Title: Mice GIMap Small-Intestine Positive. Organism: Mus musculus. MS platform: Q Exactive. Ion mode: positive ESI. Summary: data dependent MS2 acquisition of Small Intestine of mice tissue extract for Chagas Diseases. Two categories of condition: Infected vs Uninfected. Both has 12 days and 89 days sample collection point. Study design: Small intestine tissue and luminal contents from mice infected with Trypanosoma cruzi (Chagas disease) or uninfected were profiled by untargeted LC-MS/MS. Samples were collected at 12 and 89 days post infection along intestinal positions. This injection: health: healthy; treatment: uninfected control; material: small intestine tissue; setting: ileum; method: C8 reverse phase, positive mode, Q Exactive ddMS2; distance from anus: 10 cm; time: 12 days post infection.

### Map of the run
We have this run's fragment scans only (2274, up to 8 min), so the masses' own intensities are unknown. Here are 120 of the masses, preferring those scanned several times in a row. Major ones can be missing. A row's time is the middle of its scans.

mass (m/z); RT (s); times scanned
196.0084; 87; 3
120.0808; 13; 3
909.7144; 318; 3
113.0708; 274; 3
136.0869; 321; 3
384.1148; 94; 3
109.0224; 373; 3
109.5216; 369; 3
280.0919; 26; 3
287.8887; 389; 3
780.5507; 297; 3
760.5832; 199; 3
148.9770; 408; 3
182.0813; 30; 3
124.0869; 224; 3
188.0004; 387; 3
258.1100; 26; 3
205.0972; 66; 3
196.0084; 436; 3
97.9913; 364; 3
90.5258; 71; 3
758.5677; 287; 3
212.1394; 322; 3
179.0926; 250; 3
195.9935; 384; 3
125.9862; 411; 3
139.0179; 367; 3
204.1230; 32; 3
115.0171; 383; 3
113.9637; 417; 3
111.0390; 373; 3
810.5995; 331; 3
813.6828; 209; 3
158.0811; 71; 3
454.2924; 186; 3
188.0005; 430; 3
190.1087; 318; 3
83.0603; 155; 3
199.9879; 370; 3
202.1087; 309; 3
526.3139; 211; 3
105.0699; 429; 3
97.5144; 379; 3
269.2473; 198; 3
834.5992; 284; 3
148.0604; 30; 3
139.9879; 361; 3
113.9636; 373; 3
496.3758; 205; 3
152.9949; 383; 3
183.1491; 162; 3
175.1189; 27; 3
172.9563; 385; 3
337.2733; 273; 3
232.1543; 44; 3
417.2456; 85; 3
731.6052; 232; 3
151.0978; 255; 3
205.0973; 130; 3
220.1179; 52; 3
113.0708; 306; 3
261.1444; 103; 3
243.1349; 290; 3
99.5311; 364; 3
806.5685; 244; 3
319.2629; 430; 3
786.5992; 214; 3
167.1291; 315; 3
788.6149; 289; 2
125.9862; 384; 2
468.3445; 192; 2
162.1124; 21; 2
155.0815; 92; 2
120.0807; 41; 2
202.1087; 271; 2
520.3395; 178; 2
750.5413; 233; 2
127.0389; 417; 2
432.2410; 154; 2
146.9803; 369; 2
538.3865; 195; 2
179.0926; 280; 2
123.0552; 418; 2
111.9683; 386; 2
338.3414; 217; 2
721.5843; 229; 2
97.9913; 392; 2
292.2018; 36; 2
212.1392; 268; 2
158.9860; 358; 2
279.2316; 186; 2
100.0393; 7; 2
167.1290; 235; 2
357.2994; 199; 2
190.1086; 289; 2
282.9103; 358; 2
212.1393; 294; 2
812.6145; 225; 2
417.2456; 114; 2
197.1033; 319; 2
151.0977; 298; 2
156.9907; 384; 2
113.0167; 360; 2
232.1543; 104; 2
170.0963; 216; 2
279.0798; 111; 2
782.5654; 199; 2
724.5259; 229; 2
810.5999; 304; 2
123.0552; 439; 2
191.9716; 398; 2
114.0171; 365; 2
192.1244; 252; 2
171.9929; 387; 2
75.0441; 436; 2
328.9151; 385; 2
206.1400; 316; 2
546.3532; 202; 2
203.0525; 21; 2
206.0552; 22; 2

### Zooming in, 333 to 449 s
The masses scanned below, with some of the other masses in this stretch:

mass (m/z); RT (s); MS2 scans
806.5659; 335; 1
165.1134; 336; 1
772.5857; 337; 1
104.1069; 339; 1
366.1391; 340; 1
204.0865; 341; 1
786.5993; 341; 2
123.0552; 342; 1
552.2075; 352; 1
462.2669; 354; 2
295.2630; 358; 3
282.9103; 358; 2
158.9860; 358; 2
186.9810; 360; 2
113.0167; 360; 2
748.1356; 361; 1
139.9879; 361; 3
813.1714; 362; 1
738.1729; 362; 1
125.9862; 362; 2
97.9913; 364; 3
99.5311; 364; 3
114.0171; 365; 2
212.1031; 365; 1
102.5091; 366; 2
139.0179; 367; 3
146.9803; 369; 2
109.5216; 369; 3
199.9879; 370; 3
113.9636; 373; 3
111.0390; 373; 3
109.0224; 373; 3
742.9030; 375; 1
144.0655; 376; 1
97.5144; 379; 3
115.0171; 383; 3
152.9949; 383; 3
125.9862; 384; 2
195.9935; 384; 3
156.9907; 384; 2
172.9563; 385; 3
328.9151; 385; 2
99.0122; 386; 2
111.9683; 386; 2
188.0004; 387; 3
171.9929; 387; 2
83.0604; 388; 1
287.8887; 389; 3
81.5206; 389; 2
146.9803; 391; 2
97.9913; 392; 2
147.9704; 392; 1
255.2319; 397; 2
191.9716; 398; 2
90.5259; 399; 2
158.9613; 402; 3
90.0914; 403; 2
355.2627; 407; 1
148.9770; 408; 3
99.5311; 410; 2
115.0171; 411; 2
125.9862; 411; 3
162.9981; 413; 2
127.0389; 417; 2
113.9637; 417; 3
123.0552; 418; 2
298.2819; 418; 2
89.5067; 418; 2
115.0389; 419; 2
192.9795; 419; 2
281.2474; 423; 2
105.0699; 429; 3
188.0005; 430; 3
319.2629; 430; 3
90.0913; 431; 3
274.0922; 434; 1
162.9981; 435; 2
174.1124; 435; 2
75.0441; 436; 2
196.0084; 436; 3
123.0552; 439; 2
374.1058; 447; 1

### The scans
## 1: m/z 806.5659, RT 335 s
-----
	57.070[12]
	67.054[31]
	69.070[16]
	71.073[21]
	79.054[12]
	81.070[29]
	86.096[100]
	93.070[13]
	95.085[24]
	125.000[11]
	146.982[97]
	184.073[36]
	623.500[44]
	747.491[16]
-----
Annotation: Ion C44H82NNaO8P+, likely [M+Na]+ of C44H82NO8P; structure open. Class: Glycerophospholipids.
Peak formulas, by exact mass: 747.491 C41H73NaO8P+ (C3H9N lost); 146.982 C2H5NaO4P+; 95.085 C7H11+; 93.070 C7H9+; 86.096 C5H12N+; 81.070 C6H9+; 79.054 C6H7+; 69.070 C5H9+; 67.054 C5H7+; 57.070 C4H9+

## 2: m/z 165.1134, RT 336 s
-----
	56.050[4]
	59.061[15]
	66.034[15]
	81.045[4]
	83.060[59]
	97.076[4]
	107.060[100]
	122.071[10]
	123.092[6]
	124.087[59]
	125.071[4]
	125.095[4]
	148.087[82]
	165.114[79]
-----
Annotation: Ion formula C8H13N4+; adduct and structure open.
Peak formulas, by exact mass: 165.114 C8H13N4+ precursor; 148.087 C8H10N3+ (NH3 lost); 124.087 C6H10N3+ (C2H3N lost); 123.092 C7H11N2+ (CH2N2 lost); 122.071 C6H8N3+ (C2H5N lost); 107.060 C6H7N2+ (C2H6N2 lost); 83.060 C4H7N2+ (C4H6N2 lost); 81.045 C4H5N2+ (C4H8N2 lost); 66.034 C4H4N+ (C4H9N3 lost); 59.061 C2H7N2+; 56.050 C3H6N+

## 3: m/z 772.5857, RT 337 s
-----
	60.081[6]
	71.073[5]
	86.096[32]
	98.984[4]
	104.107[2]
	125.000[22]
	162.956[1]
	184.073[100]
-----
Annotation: Ion formula C43H83NO8P+; adduct and structure open. Class: Glycerophospholipids.
Peak formulas, by exact mass: 184.073 C5H15NO4P+; 125.000 C2H6O4P+; 86.096 C5H12N+; 60.081 C3H10N+

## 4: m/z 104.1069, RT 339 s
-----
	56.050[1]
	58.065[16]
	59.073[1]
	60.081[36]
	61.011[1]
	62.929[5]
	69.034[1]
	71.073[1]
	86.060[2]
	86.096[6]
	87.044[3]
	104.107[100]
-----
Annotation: Ion formula C5H14NO+; adduct and structure open. Class: Organonitrogen compounds.
Peak formulas, by exact mass: 104.107 C5H14NO+ precursor; 86.096 C5H12N+ (H2O lost); 60.081 C3H10N+ (C2H4O lost); 58.065 C3H8N+ (C2H6O lost)

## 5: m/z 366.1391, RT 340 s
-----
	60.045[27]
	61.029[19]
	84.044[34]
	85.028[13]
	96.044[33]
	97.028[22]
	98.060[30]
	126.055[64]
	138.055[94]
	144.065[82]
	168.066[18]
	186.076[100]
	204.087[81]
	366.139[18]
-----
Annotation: Ion formula C14H24NO10+; adduct and structure open. Class: Organooxygen compounds.
Peak formulas, by exact mass: 366.139 C14H24NO10+ precursor; 204.087 C8H14NO5+; 186.076 C8H12NO4+; 168.066 C8H10NO3+; 144.065 C6H10NO3+; 138.055 C7H8NO2+; 126.055 C6H8NO2+; 98.060 C5H8NO+; 97.028 C5H5O2+; 96.044 C5H6NO+; 85.028 C4H5O2+; 84.044 C4H6NO+; 61.029 C2H5O2+; 60.045 C2H6NO+

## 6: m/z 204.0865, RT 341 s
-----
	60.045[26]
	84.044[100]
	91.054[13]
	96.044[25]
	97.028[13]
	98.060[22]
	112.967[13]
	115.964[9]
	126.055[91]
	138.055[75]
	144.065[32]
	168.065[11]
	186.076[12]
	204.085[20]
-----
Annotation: Ion formula C8H14NO5+; adduct and structure open. Class: Organooxygen compounds.
Peak formulas, by exact mass: 204.085 C8H14NO5+ precursor; 186.076 C8H12NO4+ (H2O lost); 168.065 C8H10NO3+ (2 H2O lost); 144.065 C6H10NO3+ (C2H4O2 lost); 138.055 C7H8NO2+; 126.055 C6H8NO2+ (C2H6O3 lost); 98.060 C5H8NO+; 97.028 C5H5O2+; 96.044 C5H6NO+; 91.054 C7H7+; 84.044 C4H6NO+; 60.045 C2H6NO+

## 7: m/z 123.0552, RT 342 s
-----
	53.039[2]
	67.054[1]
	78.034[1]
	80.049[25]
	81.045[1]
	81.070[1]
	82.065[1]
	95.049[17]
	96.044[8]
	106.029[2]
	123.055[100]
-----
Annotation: Formula C6H6N2O, ion [M+H]+. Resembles Nicotinamide (NC(=O)c1cccnc1) but not peak for peak; possibly an isomer. Alternative with the same formula: Isonicotinamide (NC(=O)c1ccncc1). Class: Pyridines and derivatives.
Peak formulas, by exact mass: 123.055 C6H7N2O+ precursor; 106.029 C6H4NO+ (NH3 lost); 96.044 C5H6NO+ (HCN lost); 80.049 C5H6N+ (HNCO lost); 78.034 C5H4N+ (CH3NO lost); 53.039 C4H5+ (C2H2N2O lost)

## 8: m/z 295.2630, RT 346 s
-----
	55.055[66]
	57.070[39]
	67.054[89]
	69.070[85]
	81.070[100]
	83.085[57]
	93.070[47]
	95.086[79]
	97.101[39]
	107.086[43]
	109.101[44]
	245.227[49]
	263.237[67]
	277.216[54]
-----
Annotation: Ion formula C19H35O2+; adduct and structure open. Class: Fatty Acyls.
Peak formulas, by exact mass: 263.237 C18H31O+ (CH4O lost); 245.227 C18H29+; 109.101 C8H13+; 107.086 C8H11+; 97.101 C7H13+; 95.086 C7H11+; 93.070 C7H9+; 83.085 C6H11+; 81.070 C6H9+; 69.070 C5H9+; 67.054 C5H7+; 57.070 C4H9+; 55.055 C4H7+

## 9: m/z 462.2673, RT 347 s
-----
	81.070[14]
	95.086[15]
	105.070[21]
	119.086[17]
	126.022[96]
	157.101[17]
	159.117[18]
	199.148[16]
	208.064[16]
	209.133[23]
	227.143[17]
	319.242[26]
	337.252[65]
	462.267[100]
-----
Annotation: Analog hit: Taurocholic acid | CC(CCC(=O)NCCS(=O)(=O)O)C1CCC2C3C(O)CC4CC(O)CCC4(C)C3CC(O)C12C | [M+H-2H2O]+ | delta -18.0106 | -H2O. (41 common, 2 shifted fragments) That gives C26H40NO4S+. The link is tentative.
Peak formulas, by exact mass: 462.267 C26H40NO4S+ precursor; 337.252 C24H33O+; 319.242 C24H31+; 209.133 C16H17+; 208.064 C7H14NO4S+; 199.148 C15H19+; 159.117 C12H15+; 157.101 C12H13+; 126.022 C2H8NO3S+; 119.086 C9H11+; 105.070 C8H9+; 95.086 C7H11+; 81.070 C6H9+

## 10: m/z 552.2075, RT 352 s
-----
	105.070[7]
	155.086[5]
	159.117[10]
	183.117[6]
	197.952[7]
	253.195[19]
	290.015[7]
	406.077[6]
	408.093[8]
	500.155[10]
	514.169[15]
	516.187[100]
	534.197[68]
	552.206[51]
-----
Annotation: Formula only (level 4): ion C26H34NO12+; adduct uncertain.
Peak formulas, by exact mass: 552.206 C26H34NO12+ precursor; 534.197 C26H32NO11+ (H2O lost); 516.187 C26H30NO10+ (2 H2O lost); 500.155 C25H26NO10+; 408.093 C18H18NO10+; 406.077 C18H16NO10+; 290.015 C9H8NO10+; 253.195 C19H25+; 183.117 C14H15+; 159.117 C12H15+; 155.086 C12H11+; 105.070 C8H9+

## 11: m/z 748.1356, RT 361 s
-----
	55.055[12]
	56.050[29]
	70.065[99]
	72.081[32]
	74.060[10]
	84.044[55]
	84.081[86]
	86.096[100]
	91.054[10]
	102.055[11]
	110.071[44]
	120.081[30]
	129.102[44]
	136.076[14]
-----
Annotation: Fragments with one fitting formula: 136.076 C8H10NO+, 129.102 C6H13N2O+, 120.081 C8H10N+, 110.071 C5H8N3+, 102.055 C4H8NO2+, 91.054 C7H7+, 86.096 C5H12N+, 84.081 C5H10N+, 84.044 C4H6NO+, 74.060 C3H8NO+, 72.081 C4H10N+, 70.065 C4H8N+, 56.050 C3H6N+, 55.055 C4H7+. No confident formula. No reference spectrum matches.

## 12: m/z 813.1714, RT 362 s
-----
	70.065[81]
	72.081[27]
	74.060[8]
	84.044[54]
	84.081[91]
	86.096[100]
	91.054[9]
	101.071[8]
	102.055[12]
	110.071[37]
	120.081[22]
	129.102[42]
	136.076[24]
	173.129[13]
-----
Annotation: Fragments with one fitting formula: 173.129 C8H17N2O2+, 136.076 C8H10NO+, 129.102 C6H13N2O+, 120.081 C8H10N+, 110.071 C5H8N3+, 102.055 C4H8NO2+, 101.071 C4H9N2O+, 91.054 C7H7+, 86.096 C5H12N+, 84.081 C5H10N+, 84.044 C4H6NO+, 74.060 C3H8NO+, 72.081 C4H10N+, 70.065 C4H8N+. No confident formula. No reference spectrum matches.

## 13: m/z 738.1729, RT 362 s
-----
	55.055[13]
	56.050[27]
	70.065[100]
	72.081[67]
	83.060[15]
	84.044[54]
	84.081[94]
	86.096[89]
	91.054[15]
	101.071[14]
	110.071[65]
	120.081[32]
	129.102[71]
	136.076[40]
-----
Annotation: Fragments with one fitting formula: 136.076 C8H10NO+, 129.102 C6H13N2O+, 120.081 C8H10N+, 110.071 C5H8N3+, 101.071 C4H9N2O+, 91.054 C7H7+, 86.096 C5H12N+, 84.081 C5H10N+, 84.044 C4H6NO+, 83.060 C4H7N2+, 72.081 C4H10N+, 70.065 C4H8N+, 56.050 C3H6N+, 55.055 C4H7+. No confident formula. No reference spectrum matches.

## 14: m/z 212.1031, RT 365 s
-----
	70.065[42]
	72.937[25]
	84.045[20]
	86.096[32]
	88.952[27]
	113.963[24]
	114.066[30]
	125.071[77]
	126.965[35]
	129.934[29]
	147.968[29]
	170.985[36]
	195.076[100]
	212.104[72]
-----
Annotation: Ion formula C9H14N3O3+; adduct and structure open.
Peak formulas, by exact mass: 212.104 C9H14N3O3+ precursor; 195.076 C9H11N2O3+ (NH3 lost); 125.071 C6H9N2O+ (C3H5NO2 lost); 114.066 C4H8N3O+ (C5H6O2 lost); 86.096 C5H12N+; 84.045 C4H6NO+; 70.065 C4H8N+

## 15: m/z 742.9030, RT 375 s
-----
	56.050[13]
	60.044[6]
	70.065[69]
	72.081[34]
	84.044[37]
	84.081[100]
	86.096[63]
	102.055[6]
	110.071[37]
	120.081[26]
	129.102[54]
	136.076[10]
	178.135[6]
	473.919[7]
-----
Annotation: Fragments with one fitting formula: 136.076 C8H10NO+, 129.102 C6H13N2O+, 120.081 C8H10N+, 110.071 C5H8N3+, 102.055 C4H8NO2+, 86.096 C5H12N+, 84.081 C5H10N+, 84.044 C4H6NO+, 72.081 C4H10N+, 70.065 C4H8N+, 60.044 C2H6NO+, 56.050 C3H6N+. No confident formula. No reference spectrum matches.

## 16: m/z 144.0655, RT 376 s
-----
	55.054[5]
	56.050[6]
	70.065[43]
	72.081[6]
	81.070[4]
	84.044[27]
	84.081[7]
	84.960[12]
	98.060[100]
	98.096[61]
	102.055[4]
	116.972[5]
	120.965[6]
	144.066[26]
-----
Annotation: Ion formula C6H10NO3+; adduct and structure open. Class: Carboxylic acids and derivatives. May be an in-source fragment.
Peak formulas, by exact mass: 144.066 C6H10NO3+ precursor; 98.060 C5H8NO+ (CH2O2 lost); 84.044 C4H6NO+ (C2H4O2 lost); 72.081 C4H10N+ (C2O3 lost); 70.065 C4H8N+ (C2H2O3 lost); 56.050 C3H6N+ (C3H4O3 lost); 55.054 C4H7+ (C2H3NO3 lost)

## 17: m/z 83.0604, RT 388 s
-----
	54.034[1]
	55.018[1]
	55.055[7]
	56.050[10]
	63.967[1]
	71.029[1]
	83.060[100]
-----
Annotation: Ion C4H7N2+, likely [M+H]+ of C4H6N2; structure open.
Structure candidates for C4H6N2 [M+H]+, most likely first: Fomepizole, Cc1cn[nH]c1 0.17; 4-methylimidazole, Cc1cnc[nH]1 0.04; none of these 0.79
Peak formulas, by exact mass: 83.060 C4H7N2+ precursor; 56.050 C3H6N+ (HCN lost); 54.034 C3H4N+ (CH3N lost)

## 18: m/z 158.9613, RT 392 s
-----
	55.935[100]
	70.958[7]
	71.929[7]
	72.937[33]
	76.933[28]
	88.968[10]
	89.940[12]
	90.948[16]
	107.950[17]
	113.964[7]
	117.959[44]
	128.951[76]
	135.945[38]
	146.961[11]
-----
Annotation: Likely salt cluster ion.

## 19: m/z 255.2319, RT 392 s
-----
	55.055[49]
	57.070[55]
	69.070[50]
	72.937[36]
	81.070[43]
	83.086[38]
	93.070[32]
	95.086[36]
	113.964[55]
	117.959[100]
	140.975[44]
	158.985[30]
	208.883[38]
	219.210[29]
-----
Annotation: Mass differences fit 2 H2O to 219.210. Fragments with one fitting formula: 95.086 C7H11+, 83.086 C6H11+, 81.070 C6H9+, 69.070 C5H9+, 57.070 C4H9+, 55.055 C4H7+. No confident formula. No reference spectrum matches.

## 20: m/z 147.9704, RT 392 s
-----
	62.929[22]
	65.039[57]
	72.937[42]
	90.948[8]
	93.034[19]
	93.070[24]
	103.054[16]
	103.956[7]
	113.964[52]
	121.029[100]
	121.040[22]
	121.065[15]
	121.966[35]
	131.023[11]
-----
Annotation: Likely inorganic or metal-containing ion. A better scan would help confirm this.

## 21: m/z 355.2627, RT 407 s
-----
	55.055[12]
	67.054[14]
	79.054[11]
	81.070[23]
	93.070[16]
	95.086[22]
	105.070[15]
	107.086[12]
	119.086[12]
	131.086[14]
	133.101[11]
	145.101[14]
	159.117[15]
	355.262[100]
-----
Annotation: Formula only (level 4): ion C24H35O2+; adduct uncertain.
Peak formulas, by exact mass: 355.262 C24H35O2+ precursor; 159.117 C12H15+; 145.101 C11H13+; 133.101 C10H13+; 131.086 C10H11+; 119.086 C9H11+; 107.086 C8H11+; 105.070 C8H9+; 95.086 C7H11+; 93.070 C7H9+; 81.070 C6H9+; 79.054 C6H7+; 67.054 C5H7+; 55.055 C4H7+

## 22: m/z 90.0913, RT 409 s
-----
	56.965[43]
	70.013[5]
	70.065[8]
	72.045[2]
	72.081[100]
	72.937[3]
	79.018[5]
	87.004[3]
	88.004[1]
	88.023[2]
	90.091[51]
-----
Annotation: Ion C4H12NO+, likely [M+H]+ of C4H11NO; structure open. Class: Organonitrogen compounds.
Structure candidates for C4H11NO [M+H]+, most likely first: Dimethylethanolamine, CN(C)CCO 0.50; none of these 0.50
Peak formulas, by exact mass: 90.091 C4H12NO+ precursor; 72.081 C4H10N+ (H2O lost)

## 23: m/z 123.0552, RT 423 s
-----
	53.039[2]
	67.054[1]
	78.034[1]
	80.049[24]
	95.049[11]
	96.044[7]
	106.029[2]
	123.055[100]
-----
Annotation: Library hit: Nicotinamide; C6H6N2O; [M+H]+; NC(=O)c1cccnc1. Belongs to Pyridines and derivatives.
Peak formulas, by exact mass: 123.055 C6H7N2O+ precursor; 106.029 C6H4NO+ (NH3 lost); 96.044 C5H6NO+ (HCN lost); 80.049 C5H6N+ (HNCO lost); 78.034 C5H4N+ (CH3NO lost); 53.039 C4H5+ (C2H2N2O lost)

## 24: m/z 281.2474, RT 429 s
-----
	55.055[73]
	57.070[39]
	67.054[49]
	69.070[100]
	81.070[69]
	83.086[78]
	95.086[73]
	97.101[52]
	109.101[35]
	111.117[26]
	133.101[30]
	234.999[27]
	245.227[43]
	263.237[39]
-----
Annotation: Ion formula C18H33O2+; adduct and structure open. Class: Fatty Acyls.
Peak formulas, by exact mass: 263.237 C18H31O+ (H2O lost); 245.227 C18H29+ (2 H2O lost); 133.101 C10H13+; 111.117 C8H15+; 109.101 C8H13+; 97.101 C7H13+; 95.086 C7H11+; 83.086 C6H11+; 81.070 C6H9+; 69.070 C5H9+; 67.054 C5H7+; 57.070 C4H9+; 55.055 C4H7+

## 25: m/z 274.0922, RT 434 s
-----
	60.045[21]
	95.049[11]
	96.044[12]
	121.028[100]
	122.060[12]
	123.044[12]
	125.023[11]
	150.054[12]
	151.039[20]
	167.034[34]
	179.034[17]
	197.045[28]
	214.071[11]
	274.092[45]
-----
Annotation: Ion formula C11H16NO7+; adduct and structure open. Class: Organooxygen compounds.
Peak formulas, by exact mass: 274.092 C11H16NO7+ precursor; 214.071 C9H12NO5+ (C2H4O2 lost); 197.045 C9H9O5+ (C2H7NO2 lost); 179.034 C9H7O4+; 167.034 C8H7O4+; 151.039 C8H7O3+; 150.054 C8H8NO2+; 125.023 C6H5O3+; 123.044 C7H7O2+; 122.060 C7H8NO+; 121.028 C7H5O2+; 96.044 C5H6NO+; 95.049 C6H7O+; 60.045 C2H6NO+

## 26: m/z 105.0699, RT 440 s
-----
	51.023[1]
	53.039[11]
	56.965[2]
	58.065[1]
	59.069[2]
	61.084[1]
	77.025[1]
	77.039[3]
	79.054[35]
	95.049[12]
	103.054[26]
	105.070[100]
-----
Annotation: Ion formula C8H9+; adduct and structure open. May be an in-source fragment.
Peak formulas, by exact mass: 105.070 C8H9+ precursor; 79.054 C6H7+ (C2H2 lost); 77.039 C6H5+ (C2H4 lost); 53.039 C4H5+ (C4H4 lost)

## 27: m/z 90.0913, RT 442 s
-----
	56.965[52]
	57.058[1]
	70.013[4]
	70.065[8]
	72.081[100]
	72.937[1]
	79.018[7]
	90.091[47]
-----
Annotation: Ion C4H12NO+, likely [M+H]+ of C4H11NO; structure open. Class: Organonitrogen compounds.
Structure candidates for C4H11NO [M+H]+, most likely first: Dimethylethanolamine, CN(C)CCO 0.50; none of these 0.50
Peak formulas, by exact mass: 90.091 C4H12NO+ precursor; 72.081 C4H10N+ (H2O lost)

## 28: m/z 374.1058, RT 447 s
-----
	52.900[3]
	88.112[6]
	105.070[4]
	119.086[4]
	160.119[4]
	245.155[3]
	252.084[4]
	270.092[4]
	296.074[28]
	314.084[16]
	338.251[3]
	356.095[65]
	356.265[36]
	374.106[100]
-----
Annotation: Ion C13H21NNaO10+, likely [M+Na]+ of C13H21NO10; structure open. Class: Organooxygen compounds.
Structure candidates for C13H21NO10 [M+Na]+, most likely first: N-Acetyl-9-O-acetylneuraminic acid, CC(=O)NC1C(O)CC(O)(C(=O)O)OC1C(O)C(O)COC(C)=O 0.12; CC(=O)NC1C(OC(C)=O)CC(O)(C(=O)O)OC1C(O)C(O)CO 0.12; 7-O-Acetyl-N-acetylneuraminic acid, CC(=O)NC1C(O)CC(O)(C(=O)O)OC1C(OC(C)=O)C(O)CO 0.08; CC(=O)N(C(C)=O)C1C(O)CC(O)(C(=O)O)OC1C(O)C(O)CO 0.04; CC(=O)NC1C(O)CC(O)(C(=O)O)OC1C(O)C(CO)OC(C)=O 0.03; none of these 0.61
Peak formulas, by exact mass: 374.106 C13H21NNaO10+ precursor; 356.095 C13H19NNaO9+ (H2O lost); 314.084 C11H17NNaO8+ (C2H4O2 lost); 296.074 C11H15NNaO7+ (C2H6O3 lost); 252.084 C10H15NNaO5+; 119.086 C9H11+; 105.070 C8H9+; 88.112 C5H14N+

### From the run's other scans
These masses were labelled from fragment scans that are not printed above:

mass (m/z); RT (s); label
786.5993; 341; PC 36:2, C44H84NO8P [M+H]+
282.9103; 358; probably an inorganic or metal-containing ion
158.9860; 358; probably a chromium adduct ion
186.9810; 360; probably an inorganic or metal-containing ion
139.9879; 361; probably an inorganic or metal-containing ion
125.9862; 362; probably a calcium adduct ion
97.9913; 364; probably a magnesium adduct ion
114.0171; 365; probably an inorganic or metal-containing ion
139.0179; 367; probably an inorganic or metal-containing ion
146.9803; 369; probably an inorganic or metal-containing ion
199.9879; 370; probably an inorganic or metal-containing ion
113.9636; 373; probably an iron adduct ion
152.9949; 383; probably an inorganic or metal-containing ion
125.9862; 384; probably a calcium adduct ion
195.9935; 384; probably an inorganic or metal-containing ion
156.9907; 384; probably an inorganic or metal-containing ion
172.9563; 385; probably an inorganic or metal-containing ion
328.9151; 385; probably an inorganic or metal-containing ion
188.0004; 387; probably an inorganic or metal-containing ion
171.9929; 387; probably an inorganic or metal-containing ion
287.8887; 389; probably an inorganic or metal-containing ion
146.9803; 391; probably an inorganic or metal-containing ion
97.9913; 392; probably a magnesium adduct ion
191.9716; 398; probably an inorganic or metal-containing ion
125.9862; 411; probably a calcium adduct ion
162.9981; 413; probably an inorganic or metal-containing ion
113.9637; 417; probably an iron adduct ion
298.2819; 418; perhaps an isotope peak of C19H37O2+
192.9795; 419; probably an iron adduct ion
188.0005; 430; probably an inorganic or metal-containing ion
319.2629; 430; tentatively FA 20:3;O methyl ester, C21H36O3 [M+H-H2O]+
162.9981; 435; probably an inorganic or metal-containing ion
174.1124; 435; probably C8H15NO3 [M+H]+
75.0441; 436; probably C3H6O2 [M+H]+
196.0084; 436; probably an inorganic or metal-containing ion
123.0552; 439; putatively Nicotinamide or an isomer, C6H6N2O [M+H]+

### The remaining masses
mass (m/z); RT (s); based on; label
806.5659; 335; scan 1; probably C44H82NO8P [M+Na]+
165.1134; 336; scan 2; C8H13N4+
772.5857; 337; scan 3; C43H83NO8P+
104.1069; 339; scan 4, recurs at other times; C5H14NO+ (perhaps background, or a peak's tail)
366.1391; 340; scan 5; C14H24NO10+
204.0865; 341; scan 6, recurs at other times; C8H14NO5+ (perhaps background, or a peak's tail)
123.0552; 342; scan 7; tentatively Nicotinamide or an isomer, C6H6N2O [M+H]+
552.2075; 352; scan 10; C26H34NO12+
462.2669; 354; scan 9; C26H40NO4S+
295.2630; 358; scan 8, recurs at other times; C19H35O2+ (perhaps background, or a peak's tail)
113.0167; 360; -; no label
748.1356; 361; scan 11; no label
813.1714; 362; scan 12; no label
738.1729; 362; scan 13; no label
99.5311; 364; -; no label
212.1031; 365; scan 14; C9H14N3O3+
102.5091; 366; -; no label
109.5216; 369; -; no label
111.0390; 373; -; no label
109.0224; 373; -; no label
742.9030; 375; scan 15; no label
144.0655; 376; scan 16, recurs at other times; C6H10NO3+ (perhaps background, or a peak's tail)
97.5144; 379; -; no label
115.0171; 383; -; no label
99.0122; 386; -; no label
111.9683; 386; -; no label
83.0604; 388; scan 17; probably C4H6N2 [M+H]+
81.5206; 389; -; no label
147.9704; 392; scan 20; probably an inorganic or metal-containing ion
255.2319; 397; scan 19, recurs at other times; no label (perhaps background, or a peak's tail)
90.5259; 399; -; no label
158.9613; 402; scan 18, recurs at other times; probably a salt cluster ion (perhaps background, or a peak's tail)
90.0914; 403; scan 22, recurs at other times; probably C4H11NO [M+H]+ (perhaps background, or a peak's tail)
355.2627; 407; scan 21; C24H35O2+
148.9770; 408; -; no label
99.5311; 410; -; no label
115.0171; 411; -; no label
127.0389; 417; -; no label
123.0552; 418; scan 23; putatively Nicotinamide, C6H6N2O [M+H]+
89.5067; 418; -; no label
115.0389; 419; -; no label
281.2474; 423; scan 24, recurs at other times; C18H33O2+ (perhaps background, or a peak's tail)
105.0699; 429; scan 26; C8H9+
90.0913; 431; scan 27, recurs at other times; probably C4H11NO [M+H]+ (perhaps background, or a peak's tail)
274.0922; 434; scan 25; C11H16NO7+
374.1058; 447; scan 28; probably C13H21NO10 [M+Na]+